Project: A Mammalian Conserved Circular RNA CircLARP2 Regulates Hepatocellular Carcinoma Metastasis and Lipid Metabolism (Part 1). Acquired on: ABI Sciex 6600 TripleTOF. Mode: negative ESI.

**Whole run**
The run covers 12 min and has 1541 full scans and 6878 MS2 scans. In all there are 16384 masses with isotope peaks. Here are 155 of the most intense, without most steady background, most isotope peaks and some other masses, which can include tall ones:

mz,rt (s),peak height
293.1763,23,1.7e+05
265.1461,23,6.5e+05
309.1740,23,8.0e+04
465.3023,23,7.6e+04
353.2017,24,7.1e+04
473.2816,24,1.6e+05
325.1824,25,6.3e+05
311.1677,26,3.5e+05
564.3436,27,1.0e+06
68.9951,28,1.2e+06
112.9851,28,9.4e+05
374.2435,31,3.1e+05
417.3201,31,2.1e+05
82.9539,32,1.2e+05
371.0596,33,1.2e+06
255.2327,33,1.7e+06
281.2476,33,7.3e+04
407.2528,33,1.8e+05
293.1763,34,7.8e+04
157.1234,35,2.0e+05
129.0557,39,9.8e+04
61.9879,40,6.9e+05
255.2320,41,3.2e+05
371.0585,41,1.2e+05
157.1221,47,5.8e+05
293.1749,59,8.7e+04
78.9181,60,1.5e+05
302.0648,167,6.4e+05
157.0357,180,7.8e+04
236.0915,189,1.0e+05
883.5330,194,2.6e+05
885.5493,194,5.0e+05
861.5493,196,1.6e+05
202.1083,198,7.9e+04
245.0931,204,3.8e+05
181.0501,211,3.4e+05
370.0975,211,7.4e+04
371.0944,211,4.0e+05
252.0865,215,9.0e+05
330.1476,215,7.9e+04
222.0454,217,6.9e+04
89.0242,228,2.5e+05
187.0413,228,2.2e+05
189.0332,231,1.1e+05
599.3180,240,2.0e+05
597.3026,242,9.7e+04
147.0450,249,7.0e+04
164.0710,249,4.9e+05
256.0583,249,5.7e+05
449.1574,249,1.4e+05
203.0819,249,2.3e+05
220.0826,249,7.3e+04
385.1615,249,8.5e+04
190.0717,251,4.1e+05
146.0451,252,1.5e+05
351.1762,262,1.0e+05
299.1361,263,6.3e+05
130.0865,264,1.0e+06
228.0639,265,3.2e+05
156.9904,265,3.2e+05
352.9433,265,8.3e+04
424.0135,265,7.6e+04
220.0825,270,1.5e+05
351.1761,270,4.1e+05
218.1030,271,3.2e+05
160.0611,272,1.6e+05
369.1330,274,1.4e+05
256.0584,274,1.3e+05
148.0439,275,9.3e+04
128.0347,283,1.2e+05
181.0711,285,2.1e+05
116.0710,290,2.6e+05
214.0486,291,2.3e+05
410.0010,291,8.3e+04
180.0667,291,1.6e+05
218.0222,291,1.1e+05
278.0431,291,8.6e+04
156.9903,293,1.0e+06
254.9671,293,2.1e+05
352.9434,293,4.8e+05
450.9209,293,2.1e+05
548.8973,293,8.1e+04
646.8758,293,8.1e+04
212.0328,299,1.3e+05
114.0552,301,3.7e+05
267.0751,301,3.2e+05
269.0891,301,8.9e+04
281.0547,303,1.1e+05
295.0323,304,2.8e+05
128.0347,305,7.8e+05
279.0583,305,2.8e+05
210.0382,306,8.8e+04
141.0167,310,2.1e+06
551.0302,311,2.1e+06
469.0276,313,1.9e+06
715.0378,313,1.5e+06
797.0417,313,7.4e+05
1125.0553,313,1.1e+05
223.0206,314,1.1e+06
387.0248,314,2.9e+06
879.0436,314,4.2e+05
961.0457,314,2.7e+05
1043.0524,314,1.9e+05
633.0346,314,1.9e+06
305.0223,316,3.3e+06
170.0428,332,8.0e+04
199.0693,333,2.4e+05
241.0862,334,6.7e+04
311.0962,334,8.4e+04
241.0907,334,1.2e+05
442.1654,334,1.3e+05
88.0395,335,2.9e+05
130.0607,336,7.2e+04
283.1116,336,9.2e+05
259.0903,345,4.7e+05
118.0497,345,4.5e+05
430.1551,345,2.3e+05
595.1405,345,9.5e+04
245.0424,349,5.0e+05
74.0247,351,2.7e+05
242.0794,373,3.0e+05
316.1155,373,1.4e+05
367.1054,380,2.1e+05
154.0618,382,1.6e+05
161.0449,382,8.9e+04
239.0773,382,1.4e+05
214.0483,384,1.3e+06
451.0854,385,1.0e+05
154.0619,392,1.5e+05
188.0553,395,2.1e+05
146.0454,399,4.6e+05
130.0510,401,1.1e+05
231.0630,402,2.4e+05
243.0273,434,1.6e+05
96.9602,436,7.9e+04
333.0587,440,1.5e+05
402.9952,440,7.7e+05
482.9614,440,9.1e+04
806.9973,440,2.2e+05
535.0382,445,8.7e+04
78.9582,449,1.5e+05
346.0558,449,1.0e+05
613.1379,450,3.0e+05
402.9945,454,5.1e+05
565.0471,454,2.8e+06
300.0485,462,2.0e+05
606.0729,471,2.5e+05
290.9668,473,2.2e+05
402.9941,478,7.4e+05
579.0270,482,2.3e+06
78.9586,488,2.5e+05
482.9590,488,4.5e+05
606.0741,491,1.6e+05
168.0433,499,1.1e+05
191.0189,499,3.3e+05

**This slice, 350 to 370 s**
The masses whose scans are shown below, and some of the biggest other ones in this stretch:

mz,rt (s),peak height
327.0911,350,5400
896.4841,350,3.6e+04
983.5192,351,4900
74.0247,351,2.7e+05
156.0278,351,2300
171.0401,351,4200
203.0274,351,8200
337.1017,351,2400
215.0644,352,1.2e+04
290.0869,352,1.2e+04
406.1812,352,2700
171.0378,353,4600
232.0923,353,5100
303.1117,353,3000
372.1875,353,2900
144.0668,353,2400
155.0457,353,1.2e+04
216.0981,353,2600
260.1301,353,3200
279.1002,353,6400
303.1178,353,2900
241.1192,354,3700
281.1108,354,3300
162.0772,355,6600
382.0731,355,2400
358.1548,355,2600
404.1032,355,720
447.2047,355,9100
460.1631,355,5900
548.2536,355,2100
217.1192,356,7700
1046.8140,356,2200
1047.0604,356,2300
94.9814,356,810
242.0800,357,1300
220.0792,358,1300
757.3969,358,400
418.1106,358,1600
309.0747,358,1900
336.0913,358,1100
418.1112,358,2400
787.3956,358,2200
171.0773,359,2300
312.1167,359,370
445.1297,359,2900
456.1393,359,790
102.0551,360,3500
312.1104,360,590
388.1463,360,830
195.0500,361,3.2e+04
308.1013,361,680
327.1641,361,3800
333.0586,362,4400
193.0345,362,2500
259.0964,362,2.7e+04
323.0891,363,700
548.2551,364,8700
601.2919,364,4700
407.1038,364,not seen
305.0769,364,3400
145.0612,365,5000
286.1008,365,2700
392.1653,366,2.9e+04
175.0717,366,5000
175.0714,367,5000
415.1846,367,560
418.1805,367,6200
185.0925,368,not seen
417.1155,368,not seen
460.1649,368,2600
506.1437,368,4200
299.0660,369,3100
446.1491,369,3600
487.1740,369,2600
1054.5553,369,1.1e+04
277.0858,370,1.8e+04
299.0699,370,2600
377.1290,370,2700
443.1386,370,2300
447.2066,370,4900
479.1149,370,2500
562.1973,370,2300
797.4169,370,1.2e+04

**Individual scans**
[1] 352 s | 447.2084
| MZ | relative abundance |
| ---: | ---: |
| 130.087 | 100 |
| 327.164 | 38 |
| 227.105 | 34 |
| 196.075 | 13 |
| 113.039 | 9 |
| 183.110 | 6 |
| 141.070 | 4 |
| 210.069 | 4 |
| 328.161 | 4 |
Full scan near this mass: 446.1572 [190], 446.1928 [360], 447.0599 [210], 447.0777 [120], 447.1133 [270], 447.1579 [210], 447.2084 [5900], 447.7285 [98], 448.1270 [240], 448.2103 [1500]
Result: Ion C18H31N4O9-, likely [M-H]- of C18H32N4O9; structure open. Estimated probability 0.96.
Peaks:
- 328.161: C12H26NO9-
- 227.105: C10H15N2O4-
- 183.110: C4H15N4O4-
- 141.070: C11H9-
- 130.087: C6H12NO2-
- 113.039: C9H5-
Candidates for C18H32N4O9 [M-H]-, with the chance of each:
- CC(=O)NC1C(NC(=O)CC(N)C(=O)NC(CC(C)C)C(=O)O)OC(CO)C(O)C1O (in silico), p=0.09
- CCC(C)C(NC(=O)C(N)CC(=O)NC1OC(CO)C(O)C(O)C1NC(C)=O)C(=O)O (in silico), p=0.04
- other, p=0.87

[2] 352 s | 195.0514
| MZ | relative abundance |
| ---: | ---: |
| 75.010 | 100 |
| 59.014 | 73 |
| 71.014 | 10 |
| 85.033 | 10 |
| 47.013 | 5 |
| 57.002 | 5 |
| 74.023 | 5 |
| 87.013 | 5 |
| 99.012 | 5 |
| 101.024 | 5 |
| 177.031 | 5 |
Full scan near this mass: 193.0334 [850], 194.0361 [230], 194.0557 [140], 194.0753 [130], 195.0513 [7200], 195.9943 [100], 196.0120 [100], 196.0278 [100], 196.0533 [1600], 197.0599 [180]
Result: C6H12O7, [M-H]-: Gluconic acid or an isomer (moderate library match). O=C(O)C(O)C(O)C(O)C(O)CO. Class: Organooxygen compounds.
Peaks:
- 101.024: C4H5O3- (loss of C2H6O4)
- 75.010: C2H3O3-
- 71.014: C3H3O2-
- 59.014: C2H3O2-
- 47.013: CH3O2-

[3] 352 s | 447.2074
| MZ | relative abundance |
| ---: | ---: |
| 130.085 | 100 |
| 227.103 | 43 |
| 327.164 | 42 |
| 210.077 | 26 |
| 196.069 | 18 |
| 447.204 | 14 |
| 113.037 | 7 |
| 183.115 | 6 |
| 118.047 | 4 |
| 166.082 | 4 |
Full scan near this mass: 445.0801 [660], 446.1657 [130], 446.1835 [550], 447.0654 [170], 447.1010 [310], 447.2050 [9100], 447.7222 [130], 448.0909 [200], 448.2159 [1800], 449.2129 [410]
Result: Ion C18H31N4O9-, likely [M-H]- of C18H32N4O9; structure open. A better scan would help confirm this. Estimated probability 0.92.
Peaks:
- 447.204: C18H31N4O9- (precursor)
- 327.164: C13H27O9-
- 227.103: C10H15N2O4-
- 210.077: C10H12NO4-
- 183.115: C9H15N2O2-
- 166.082: C4H12N3O4-
- 113.037: C4H5N2O2-
Candidates for C18H32N4O9 [M-H]-, with the chance of each:
- CC(=O)NC1C(NC(=O)CC(N)C(=O)NC(CC(C)C)C(=O)O)OC(CO)C(O)C1O (in silico), p=0.08
- CCC(C)C(NC(=O)C(N)CC(=O)NC1OC(CO)C(O)C(O)C1NC(C)=O)C(=O)O (in silico), p=0.03
- other, p=0.89

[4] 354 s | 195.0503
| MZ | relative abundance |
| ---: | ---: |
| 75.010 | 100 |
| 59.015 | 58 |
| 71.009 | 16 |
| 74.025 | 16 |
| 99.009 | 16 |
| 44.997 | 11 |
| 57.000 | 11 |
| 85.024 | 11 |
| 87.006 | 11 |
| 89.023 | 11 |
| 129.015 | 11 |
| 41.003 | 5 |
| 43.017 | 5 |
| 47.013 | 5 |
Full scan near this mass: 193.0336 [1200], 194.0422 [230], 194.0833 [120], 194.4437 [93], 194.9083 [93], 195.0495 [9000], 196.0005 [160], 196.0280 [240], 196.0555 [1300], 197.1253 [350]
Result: [M-H]- of C6H12O7. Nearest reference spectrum Gluconic acid, OC(C(=O)O)C(O)C(O)C(O)CO; the fit is partial, so an isomer is as likely. (Organooxygen compounds).
Peaks:
- 99.009: C4H3O3-
- 89.023: C3H5O3-
- 75.010: C2H3O3-
- 59.015: C2H3O2-

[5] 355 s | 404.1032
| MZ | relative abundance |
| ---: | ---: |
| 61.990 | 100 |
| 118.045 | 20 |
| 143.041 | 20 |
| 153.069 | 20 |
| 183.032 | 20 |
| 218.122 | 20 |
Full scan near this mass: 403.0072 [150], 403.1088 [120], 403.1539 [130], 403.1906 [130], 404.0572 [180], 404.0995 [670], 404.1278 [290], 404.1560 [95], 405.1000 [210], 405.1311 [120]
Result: Formula: undetermined. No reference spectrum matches.

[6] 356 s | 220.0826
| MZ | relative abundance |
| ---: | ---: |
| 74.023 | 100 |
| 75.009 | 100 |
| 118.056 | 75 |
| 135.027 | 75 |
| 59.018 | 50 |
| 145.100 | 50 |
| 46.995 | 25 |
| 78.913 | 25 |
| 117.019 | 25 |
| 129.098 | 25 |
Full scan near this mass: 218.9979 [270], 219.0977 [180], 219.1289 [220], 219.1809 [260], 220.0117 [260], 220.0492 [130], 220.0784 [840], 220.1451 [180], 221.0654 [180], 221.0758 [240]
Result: Best ion formula, uncertain: C8H14NO6-. Much of the strong signal is not assigned to this ion.

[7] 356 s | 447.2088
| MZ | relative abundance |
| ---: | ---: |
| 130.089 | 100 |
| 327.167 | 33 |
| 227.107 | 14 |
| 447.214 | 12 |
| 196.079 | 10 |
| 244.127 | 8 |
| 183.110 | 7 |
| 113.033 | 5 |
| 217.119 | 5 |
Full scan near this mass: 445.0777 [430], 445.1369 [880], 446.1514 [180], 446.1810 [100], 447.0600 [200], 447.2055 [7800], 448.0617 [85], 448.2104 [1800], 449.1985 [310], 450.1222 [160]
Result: Ion C18H31N4O9-, likely [M-H]- of C18H32N4O9; structure open. Estimated probability 0.94.
Peaks:
- 447.214: C18H31N4O9- (precursor)
- 227.107: C15H15O2-
- 217.119: C9H17N2O4-
- 183.110: C4H15N4O4-
- 130.089: C6H12NO2-
Candidates for C18H32N4O9 [M-H]-, with the chance of each:
- CC(=O)NC1C(NC(=O)CC(N)C(=O)NC(CC(C)C)C(=O)O)OC(CO)C(O)C1O (in silico), p=0.09
- CCC(C)C(NC(=O)C(N)CC(=O)NC1OC(CO)C(O)C(O)C1NC(C)=O)C(=O)O (in silico), p=0.04
- other, p=0.87

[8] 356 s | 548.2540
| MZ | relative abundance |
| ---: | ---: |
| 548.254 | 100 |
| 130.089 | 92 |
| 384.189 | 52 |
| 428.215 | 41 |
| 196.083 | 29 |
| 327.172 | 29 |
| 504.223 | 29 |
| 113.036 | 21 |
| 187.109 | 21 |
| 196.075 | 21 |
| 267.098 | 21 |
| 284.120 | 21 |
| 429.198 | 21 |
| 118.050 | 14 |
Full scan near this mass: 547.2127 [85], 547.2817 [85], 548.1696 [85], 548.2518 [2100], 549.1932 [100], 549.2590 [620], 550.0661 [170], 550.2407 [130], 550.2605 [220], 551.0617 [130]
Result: Small ions: 130.089 C6H12NO2-, 118.050 C4H8NO3-. Formula: undetermined. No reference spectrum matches.

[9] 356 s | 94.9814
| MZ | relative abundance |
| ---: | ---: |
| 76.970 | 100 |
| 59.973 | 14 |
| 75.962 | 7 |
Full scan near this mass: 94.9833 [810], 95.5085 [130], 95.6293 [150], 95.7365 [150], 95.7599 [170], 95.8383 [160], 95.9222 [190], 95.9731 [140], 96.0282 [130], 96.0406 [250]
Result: Best ion formula, uncertain: CH3O3S-. A better scan would help confirm this. Estimated probability 0.70. The spectrum may be mixed.
Peaks:
- 76.970: CHO2S- (loss of H2O)

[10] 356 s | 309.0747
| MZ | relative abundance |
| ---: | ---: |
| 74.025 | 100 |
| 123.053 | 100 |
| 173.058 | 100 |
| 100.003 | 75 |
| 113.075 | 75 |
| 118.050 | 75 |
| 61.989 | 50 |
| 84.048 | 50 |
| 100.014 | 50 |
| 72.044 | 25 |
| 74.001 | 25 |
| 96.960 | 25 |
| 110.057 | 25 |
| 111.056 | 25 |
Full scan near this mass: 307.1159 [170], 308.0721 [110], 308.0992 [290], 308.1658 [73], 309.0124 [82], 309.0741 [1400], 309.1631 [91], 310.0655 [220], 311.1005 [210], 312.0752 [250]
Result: Small ions: 118.050 C4H8NO3-, 100.003 C3H2NO3-, 74.025 C2H4NO2-, 72.044 C3H6NO-. Often a marker: 74.025 (glycinate); isomers are possible. Formula: undetermined. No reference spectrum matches.

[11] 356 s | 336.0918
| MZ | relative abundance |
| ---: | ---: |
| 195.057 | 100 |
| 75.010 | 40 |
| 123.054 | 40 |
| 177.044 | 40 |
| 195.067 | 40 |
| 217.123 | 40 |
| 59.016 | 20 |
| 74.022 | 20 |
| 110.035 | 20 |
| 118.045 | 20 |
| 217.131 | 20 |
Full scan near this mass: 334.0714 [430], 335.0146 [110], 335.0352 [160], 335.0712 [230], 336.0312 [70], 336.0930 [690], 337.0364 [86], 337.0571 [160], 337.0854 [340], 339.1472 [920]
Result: Composition C12H18NO10-; not identified further. Another ion of the same compound would help confirm this. Much of the strong signal is not assigned to this ion.

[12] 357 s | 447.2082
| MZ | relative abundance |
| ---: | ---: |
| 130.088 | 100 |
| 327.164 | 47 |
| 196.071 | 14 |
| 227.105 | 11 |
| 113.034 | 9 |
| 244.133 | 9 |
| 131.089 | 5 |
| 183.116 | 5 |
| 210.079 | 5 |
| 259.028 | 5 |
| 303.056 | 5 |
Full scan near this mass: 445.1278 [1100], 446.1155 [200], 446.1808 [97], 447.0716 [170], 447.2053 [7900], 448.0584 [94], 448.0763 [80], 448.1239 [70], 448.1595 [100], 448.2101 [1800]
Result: Ion C18H31N4O9-, likely [M-H]- of C18H32N4O9; structure open. Estimated probability 0.96.
Peaks:
- 303.056: C9H11N4O8-
- 244.133: C15H18NO2-
- 227.105: C10H15N2O4-
- 196.071: C8H10N3O3-
- 183.116: C9H15N2O2-
- 130.088: C6H12NO2-
- 113.034: C4H5N2O2-
Candidates for C18H32N4O9 [M-H]-, with the chance of each:
- CC(=O)NC1C(NC(=O)CC(N)C(=O)NC(CC(C)C)C(=O)O)OC(CO)C(O)C1O (in silico), p=0.09
- CCC(C)C(NC(=O)C(N)CC(=O)NC1OC(CO)C(O)C(O)C1NC(C)=O)C(=O)O (in silico), p=0.04
- other, p=0.87

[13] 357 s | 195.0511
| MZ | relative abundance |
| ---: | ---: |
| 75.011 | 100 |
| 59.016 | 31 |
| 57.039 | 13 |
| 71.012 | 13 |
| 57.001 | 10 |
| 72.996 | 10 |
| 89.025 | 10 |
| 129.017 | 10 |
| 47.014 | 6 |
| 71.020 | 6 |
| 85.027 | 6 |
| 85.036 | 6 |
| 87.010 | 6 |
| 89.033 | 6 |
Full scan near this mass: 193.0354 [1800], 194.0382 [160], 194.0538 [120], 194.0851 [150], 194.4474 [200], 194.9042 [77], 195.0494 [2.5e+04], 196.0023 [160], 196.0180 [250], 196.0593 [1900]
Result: Composition C6H11O7-; not identified further. A better scan would help confirm this. Much of the strong signal is not assigned to this ion.

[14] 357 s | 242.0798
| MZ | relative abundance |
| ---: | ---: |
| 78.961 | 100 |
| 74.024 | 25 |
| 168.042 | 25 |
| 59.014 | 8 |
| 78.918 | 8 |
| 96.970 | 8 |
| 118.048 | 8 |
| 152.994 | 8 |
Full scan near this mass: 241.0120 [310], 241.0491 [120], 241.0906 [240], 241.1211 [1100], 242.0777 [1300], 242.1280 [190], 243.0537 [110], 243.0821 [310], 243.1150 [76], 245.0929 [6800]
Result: Best ion formula, uncertain: C14H12NO3-. May be an in-source fragment. Much of the strong signal is not assigned to this ion.

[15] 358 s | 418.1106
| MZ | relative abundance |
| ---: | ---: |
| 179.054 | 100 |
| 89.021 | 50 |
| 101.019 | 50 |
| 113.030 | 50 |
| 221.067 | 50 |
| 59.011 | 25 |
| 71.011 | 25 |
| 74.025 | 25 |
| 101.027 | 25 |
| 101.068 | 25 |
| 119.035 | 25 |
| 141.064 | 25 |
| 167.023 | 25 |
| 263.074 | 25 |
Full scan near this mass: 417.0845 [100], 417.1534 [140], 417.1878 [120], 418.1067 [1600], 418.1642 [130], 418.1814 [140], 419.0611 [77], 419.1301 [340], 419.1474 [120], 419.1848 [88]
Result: Composition C14H25ClNO11-; not identified further. A better scan would help confirm this. Much of the strong signal is not assigned to this ion.

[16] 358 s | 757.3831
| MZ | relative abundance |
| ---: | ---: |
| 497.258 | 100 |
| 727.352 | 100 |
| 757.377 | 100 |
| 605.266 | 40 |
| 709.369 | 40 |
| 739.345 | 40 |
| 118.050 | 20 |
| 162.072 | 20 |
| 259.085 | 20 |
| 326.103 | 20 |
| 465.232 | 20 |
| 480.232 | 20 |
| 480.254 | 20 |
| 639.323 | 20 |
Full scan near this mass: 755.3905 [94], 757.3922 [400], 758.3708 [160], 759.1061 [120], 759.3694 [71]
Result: Small ions: 118.050 C4H8NO3-. Candidate ion formulas, none certain: C42H53N4O9-, score 0.09; C47H53N2O7-, score 0.09. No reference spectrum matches.

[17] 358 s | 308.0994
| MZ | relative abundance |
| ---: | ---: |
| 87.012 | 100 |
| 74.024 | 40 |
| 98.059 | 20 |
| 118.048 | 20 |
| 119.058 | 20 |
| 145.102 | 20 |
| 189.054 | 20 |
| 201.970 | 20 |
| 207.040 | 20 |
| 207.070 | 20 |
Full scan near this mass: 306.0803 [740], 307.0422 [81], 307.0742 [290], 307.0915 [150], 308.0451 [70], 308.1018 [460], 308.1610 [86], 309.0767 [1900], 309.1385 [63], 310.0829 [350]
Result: [M-H]- of C11H19NO9; a weak lead is N-acetylneuraminate, CC(=O)NC1C(O)CC(O)(C(=O)O)OC1C(O)C(O)CO or something close to it. Estimated probability 0.69.
Peaks:
- 74.024: C2H4NO2-
Candidates for C11H19NO9 [M-H]-, with the chance of each:
- N-acetylneuraminate, CC(=O)NC1C(O)CC(O)(C(=O)O)OC1C(O)C(O)CO, p=0.38
- CC(=O)NC(C(O)C(O)CO)C1OC(O)(C(=O)O)CC1O, p=0.04
- other, p=0.58

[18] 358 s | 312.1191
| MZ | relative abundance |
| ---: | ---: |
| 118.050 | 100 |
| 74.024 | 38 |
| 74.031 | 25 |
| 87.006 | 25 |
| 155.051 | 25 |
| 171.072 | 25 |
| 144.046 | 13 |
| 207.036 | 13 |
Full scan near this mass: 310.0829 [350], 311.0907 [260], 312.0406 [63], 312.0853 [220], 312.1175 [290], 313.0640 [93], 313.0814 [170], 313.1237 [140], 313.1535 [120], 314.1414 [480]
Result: Small ions: 118.050 C4H8NO3-, 74.024 C2H4NO2-. Often a marker: 74.024 (glycinate); isomers are possible. Formula: undetermined. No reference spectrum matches. The spectrum may be mixed.

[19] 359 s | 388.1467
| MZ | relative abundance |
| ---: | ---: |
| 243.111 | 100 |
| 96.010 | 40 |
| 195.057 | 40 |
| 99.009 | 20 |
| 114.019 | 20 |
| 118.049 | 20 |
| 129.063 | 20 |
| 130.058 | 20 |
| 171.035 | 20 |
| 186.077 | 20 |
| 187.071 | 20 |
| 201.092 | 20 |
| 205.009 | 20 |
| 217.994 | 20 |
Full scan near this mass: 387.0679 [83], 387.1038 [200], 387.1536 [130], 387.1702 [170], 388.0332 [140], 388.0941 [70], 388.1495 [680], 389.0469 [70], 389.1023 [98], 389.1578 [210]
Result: Small ions: 114.019 C4H4NO3-, 99.009 C4H3O3-, 96.010 C4H2NO2-. Formula: undetermined. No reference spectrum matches.

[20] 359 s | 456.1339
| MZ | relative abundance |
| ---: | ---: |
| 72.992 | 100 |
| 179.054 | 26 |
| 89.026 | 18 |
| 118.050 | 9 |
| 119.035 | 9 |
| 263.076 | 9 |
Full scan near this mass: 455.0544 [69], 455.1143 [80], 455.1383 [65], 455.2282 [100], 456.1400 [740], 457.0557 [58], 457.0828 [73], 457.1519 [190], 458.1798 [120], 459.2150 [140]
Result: Small ions: 118.050 C4H8NO3-, 72.992 C2HO3-. Candidate ion formulas, none certain: C16H26NO14-, score 0.39. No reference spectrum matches.

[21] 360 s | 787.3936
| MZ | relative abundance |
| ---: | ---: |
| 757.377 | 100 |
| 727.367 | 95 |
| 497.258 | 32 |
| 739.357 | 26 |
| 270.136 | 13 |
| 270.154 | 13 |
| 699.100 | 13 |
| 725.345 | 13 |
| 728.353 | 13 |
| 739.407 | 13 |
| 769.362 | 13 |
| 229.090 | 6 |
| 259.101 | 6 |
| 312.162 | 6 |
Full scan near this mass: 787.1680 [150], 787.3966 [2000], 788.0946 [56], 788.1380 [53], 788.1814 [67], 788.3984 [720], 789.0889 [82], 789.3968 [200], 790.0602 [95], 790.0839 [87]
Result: Mass differences fit CH2O to 757.377, C2H4O2 to 727.367. Formula: undetermined. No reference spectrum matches.

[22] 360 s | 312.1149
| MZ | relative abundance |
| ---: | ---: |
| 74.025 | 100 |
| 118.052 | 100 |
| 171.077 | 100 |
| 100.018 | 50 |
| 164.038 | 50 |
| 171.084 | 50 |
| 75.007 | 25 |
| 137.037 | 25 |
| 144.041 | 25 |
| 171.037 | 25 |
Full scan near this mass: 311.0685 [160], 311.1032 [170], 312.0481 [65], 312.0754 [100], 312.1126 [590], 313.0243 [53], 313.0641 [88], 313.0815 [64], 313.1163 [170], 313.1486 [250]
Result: Small ions: 74.025 C2H4NO2-. Often a marker: 74.025 (glycinate); isomers are possible. Formula: undetermined. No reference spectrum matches.

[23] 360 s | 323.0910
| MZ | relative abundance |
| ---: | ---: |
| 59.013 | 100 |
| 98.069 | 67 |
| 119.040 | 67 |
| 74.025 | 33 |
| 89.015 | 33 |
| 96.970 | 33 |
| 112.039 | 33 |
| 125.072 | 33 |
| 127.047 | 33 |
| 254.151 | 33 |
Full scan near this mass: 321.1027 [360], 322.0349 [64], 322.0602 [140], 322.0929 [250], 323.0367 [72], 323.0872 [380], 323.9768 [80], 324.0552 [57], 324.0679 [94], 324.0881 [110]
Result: [M+HCOO]- of C10H18N2O5S; a weak lead is gamma-Glutamylmethionine, CSCCC(NC(=O)CCC(N)C(=O)O)C(=O)O or something close to it. Another ion of the same compound would help confirm this. Estimated probability 0.50.
Peaks:
- 125.072: C6H9N2O-
- 74.025: C2H4NO2-
- 59.013: C2H3O2-

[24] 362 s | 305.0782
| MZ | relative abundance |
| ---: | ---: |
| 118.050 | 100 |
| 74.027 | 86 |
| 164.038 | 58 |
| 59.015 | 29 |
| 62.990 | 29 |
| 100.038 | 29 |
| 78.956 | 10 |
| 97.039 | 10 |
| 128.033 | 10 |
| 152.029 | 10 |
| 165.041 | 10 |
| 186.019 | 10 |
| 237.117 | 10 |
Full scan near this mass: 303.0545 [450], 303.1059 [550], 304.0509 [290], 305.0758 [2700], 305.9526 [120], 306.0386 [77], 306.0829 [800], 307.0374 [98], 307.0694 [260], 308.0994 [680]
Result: Small ions: 118.050 C4H8NO3-, 59.015 C2H3O2-. Formula: undetermined. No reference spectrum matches.

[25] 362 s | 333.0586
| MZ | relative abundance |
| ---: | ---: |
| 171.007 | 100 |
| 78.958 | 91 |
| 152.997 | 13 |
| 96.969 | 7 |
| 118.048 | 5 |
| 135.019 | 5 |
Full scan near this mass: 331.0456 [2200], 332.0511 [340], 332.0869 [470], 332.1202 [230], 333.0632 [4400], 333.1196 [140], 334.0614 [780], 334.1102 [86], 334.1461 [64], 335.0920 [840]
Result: Ion C9H18O11P-, likely [M-H]- of C9H19O11P; structure open. Estimated probability 0.93.
Peaks:
- 171.007: C3H8O6P-
- 152.997: C3H6O5P-
- 96.969: H2O4P-
- 78.958: O3P-
Candidates for C9H19O11P [M-H]-, with the chance of each:
- Glycerylphosphoinositol, O=P(O)(OCC(O)CO)OC1C(O)C(O)C(O)C(O)C1O, p=0.10
- O=P(O)(OCC(O)CO)OC1OC(CO)C(O)C(O)C1O, p=0.03
- other, p=0.87

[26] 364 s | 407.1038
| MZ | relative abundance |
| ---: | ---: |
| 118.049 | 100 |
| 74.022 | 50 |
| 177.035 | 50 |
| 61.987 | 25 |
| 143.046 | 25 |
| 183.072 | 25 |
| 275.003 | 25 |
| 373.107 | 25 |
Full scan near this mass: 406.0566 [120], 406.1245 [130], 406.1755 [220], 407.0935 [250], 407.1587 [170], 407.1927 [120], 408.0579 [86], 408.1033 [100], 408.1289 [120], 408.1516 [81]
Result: Candidate ion formulas, none certain: C13H19N4O11-, score 0.09. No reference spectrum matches.

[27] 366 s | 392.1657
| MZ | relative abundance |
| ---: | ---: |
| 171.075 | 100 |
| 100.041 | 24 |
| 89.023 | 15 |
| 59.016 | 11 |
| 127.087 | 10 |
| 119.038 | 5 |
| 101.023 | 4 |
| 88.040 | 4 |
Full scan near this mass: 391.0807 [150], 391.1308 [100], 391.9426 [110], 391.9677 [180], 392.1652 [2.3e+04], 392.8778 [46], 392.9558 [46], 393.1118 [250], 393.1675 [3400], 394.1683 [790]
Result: Ion C15H26N3O9-, likely [M-H]- of C15H27N3O9; structure open. Much of the strong signal is not assigned to this ion.

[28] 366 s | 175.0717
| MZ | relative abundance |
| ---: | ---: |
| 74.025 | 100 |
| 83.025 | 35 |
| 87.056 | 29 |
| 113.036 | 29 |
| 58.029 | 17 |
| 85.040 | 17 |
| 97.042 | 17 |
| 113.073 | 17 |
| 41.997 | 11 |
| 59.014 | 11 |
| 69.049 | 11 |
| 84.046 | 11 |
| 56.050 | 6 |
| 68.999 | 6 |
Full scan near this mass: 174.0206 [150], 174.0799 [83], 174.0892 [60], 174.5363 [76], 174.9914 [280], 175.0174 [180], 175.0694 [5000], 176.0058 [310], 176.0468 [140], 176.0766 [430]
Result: Composition C6H11N2O4-; not identified further. Estimated probability 1.00. Class: Carboxylic acids and derivatives.
Peaks:
- 113.073: C5H9N2O- (loss of CH2O3)
- 113.036: C4H5N2O2- (loss of C2H6O2)
- 97.042: C4H5N2O- (loss of C2H6O3)
- 87.056: C3H7N2O- (loss of C3H4O3)
- 85.040: C3H5N2O- (loss of C3H6O3)
- 84.046: C4H6NO- (loss of C2H5NO3)
- 83.025: C3H3N2O- (loss of C3H8O3)
- 74.025: C2H4NO2-
- 68.999: C3HO2-
- 59.014: C2H3O2-
- 58.029: C2H4NO-
- 56.050: C3H6N-
- 41.997: CNO-

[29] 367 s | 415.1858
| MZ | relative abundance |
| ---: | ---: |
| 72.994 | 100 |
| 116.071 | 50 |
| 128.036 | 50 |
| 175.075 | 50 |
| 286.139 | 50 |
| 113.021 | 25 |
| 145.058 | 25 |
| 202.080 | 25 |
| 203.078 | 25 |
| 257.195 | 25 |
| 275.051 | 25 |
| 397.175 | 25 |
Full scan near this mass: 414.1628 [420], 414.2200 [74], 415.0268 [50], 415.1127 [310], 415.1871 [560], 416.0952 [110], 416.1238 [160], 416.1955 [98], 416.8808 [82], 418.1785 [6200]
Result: Mass differences fit H2O to 397.175. Small ions: 116.071 C5H10NO2-, 72.994 C2HO3-. Formula: undetermined. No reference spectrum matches.

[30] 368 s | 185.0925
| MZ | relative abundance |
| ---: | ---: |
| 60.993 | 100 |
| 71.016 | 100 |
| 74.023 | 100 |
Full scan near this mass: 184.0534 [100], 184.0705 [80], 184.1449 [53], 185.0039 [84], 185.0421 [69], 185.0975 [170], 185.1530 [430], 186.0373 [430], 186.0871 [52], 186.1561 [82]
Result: Best ion formula, uncertain: C8H13N2O3-. Another ion of the same compound would help confirm this. Much of the strong signal is not assigned to this ion.

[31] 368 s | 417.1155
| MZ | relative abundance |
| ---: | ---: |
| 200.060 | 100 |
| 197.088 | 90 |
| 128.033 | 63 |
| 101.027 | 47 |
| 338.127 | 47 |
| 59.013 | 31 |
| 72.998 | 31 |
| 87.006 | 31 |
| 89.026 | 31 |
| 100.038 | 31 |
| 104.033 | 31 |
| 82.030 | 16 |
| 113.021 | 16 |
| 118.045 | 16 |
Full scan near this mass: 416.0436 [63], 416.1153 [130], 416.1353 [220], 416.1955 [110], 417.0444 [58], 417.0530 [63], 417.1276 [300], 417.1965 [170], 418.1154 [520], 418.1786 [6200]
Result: Small ions: 59.013 C2H3O2-. Candidate ion formulas, none certain: C20H22ClN4O2S-, score 0.09. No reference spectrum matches.

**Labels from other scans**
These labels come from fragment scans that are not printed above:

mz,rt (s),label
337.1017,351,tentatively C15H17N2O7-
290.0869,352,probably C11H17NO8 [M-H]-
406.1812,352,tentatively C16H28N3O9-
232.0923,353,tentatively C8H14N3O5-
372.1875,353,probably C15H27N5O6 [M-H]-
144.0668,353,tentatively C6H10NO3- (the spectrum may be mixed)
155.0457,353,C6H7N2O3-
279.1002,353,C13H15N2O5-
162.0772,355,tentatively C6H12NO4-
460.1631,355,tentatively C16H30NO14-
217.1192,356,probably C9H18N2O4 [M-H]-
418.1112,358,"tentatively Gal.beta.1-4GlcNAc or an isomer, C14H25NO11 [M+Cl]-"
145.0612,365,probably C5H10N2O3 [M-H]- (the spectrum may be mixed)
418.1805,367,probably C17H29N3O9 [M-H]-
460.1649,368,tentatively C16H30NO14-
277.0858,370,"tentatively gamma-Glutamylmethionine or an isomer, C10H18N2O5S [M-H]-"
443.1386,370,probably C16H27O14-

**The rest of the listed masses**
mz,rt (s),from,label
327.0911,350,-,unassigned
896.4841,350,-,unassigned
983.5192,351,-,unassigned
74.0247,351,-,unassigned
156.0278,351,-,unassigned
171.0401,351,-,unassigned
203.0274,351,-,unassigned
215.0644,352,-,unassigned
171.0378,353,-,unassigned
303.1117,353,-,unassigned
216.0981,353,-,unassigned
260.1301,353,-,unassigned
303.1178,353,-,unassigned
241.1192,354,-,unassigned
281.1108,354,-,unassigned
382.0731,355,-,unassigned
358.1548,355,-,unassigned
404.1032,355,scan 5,unassigned
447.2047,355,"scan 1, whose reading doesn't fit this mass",unassigned
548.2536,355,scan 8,unassigned
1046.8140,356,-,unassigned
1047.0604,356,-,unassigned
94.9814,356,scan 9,tentatively CH3O3S- (the spectrum may be mixed)
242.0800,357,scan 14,tentatively C14H12NO3- (the spectrum may be mixed)
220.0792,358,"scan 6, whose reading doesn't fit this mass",unassigned
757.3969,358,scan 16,unassigned
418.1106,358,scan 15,probably C14H25ClNO11- (the spectrum may be mixed)
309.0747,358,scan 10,unassigned
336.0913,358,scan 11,probably C12H18NO10- (the spectrum may be mixed)
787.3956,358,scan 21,unassigned
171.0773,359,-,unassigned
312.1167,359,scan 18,unassigned
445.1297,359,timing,probably [M+NO3]- of the molecule that gives 418.1112 (tentatively Gal.beta.1-4GlcNAc or an isomer)
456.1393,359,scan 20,unassigned
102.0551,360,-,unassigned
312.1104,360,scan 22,unassigned
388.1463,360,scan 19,unassigned
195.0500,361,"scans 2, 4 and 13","tentatively Gluconic acid or an isomer, C6H12O7 [M-H]-"
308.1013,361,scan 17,"tentatively N-acetylneuraminate or an isomer, C11H19NO9 [M-H]-"
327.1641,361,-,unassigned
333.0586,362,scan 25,probably C9H19O11P [M-H]-
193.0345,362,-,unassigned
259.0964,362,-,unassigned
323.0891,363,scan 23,"tentatively gamma-Glutamylmethionine or an isomer, C10H18N2O5S [M+HCOO]-"
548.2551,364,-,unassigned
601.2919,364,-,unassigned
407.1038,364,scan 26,unassigned
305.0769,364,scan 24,unassigned
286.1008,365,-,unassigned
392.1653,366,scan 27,probably C15H27N3O9 [M-H]- (the spectrum may be mixed)
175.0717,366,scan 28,C6H11N2O4-
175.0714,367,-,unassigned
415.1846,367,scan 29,unassigned
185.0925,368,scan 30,"tentatively C8H13N2O3- (the spectrum may be mixed) (not in the survey scan, so doubtful)"
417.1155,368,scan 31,unassigned
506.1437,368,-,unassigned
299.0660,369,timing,probably [M+Na-2H]- of the molecule that gives 277.0858 (tentatively gamma-Glutamylmethionine or an isomer)
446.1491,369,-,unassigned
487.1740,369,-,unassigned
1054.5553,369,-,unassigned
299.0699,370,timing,probably [M+Na-2H]- of the molecule that gives 277.0858 (tentatively gamma-Glutamylmethionine or an isomer)
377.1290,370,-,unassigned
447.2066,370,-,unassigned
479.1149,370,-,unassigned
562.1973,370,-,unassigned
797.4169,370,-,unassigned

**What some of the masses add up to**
- At 358 s, 2 masses probably come from one molecule, tentatively Gal.beta.1-4GlcNAc or an isomer (C14H25NO11): 418.1112 [M+Cl]- and 445.1297 [M+NO3]-.
- At 370 s, 3 masses probably come from one molecule, tentatively gamma-Glutamylmethionine or an isomer (C10H18N2O5S): 277.0858 [M-H]-, 299.0660 [M+Na-2H]- and 299.0699 [M+Na-2H]-.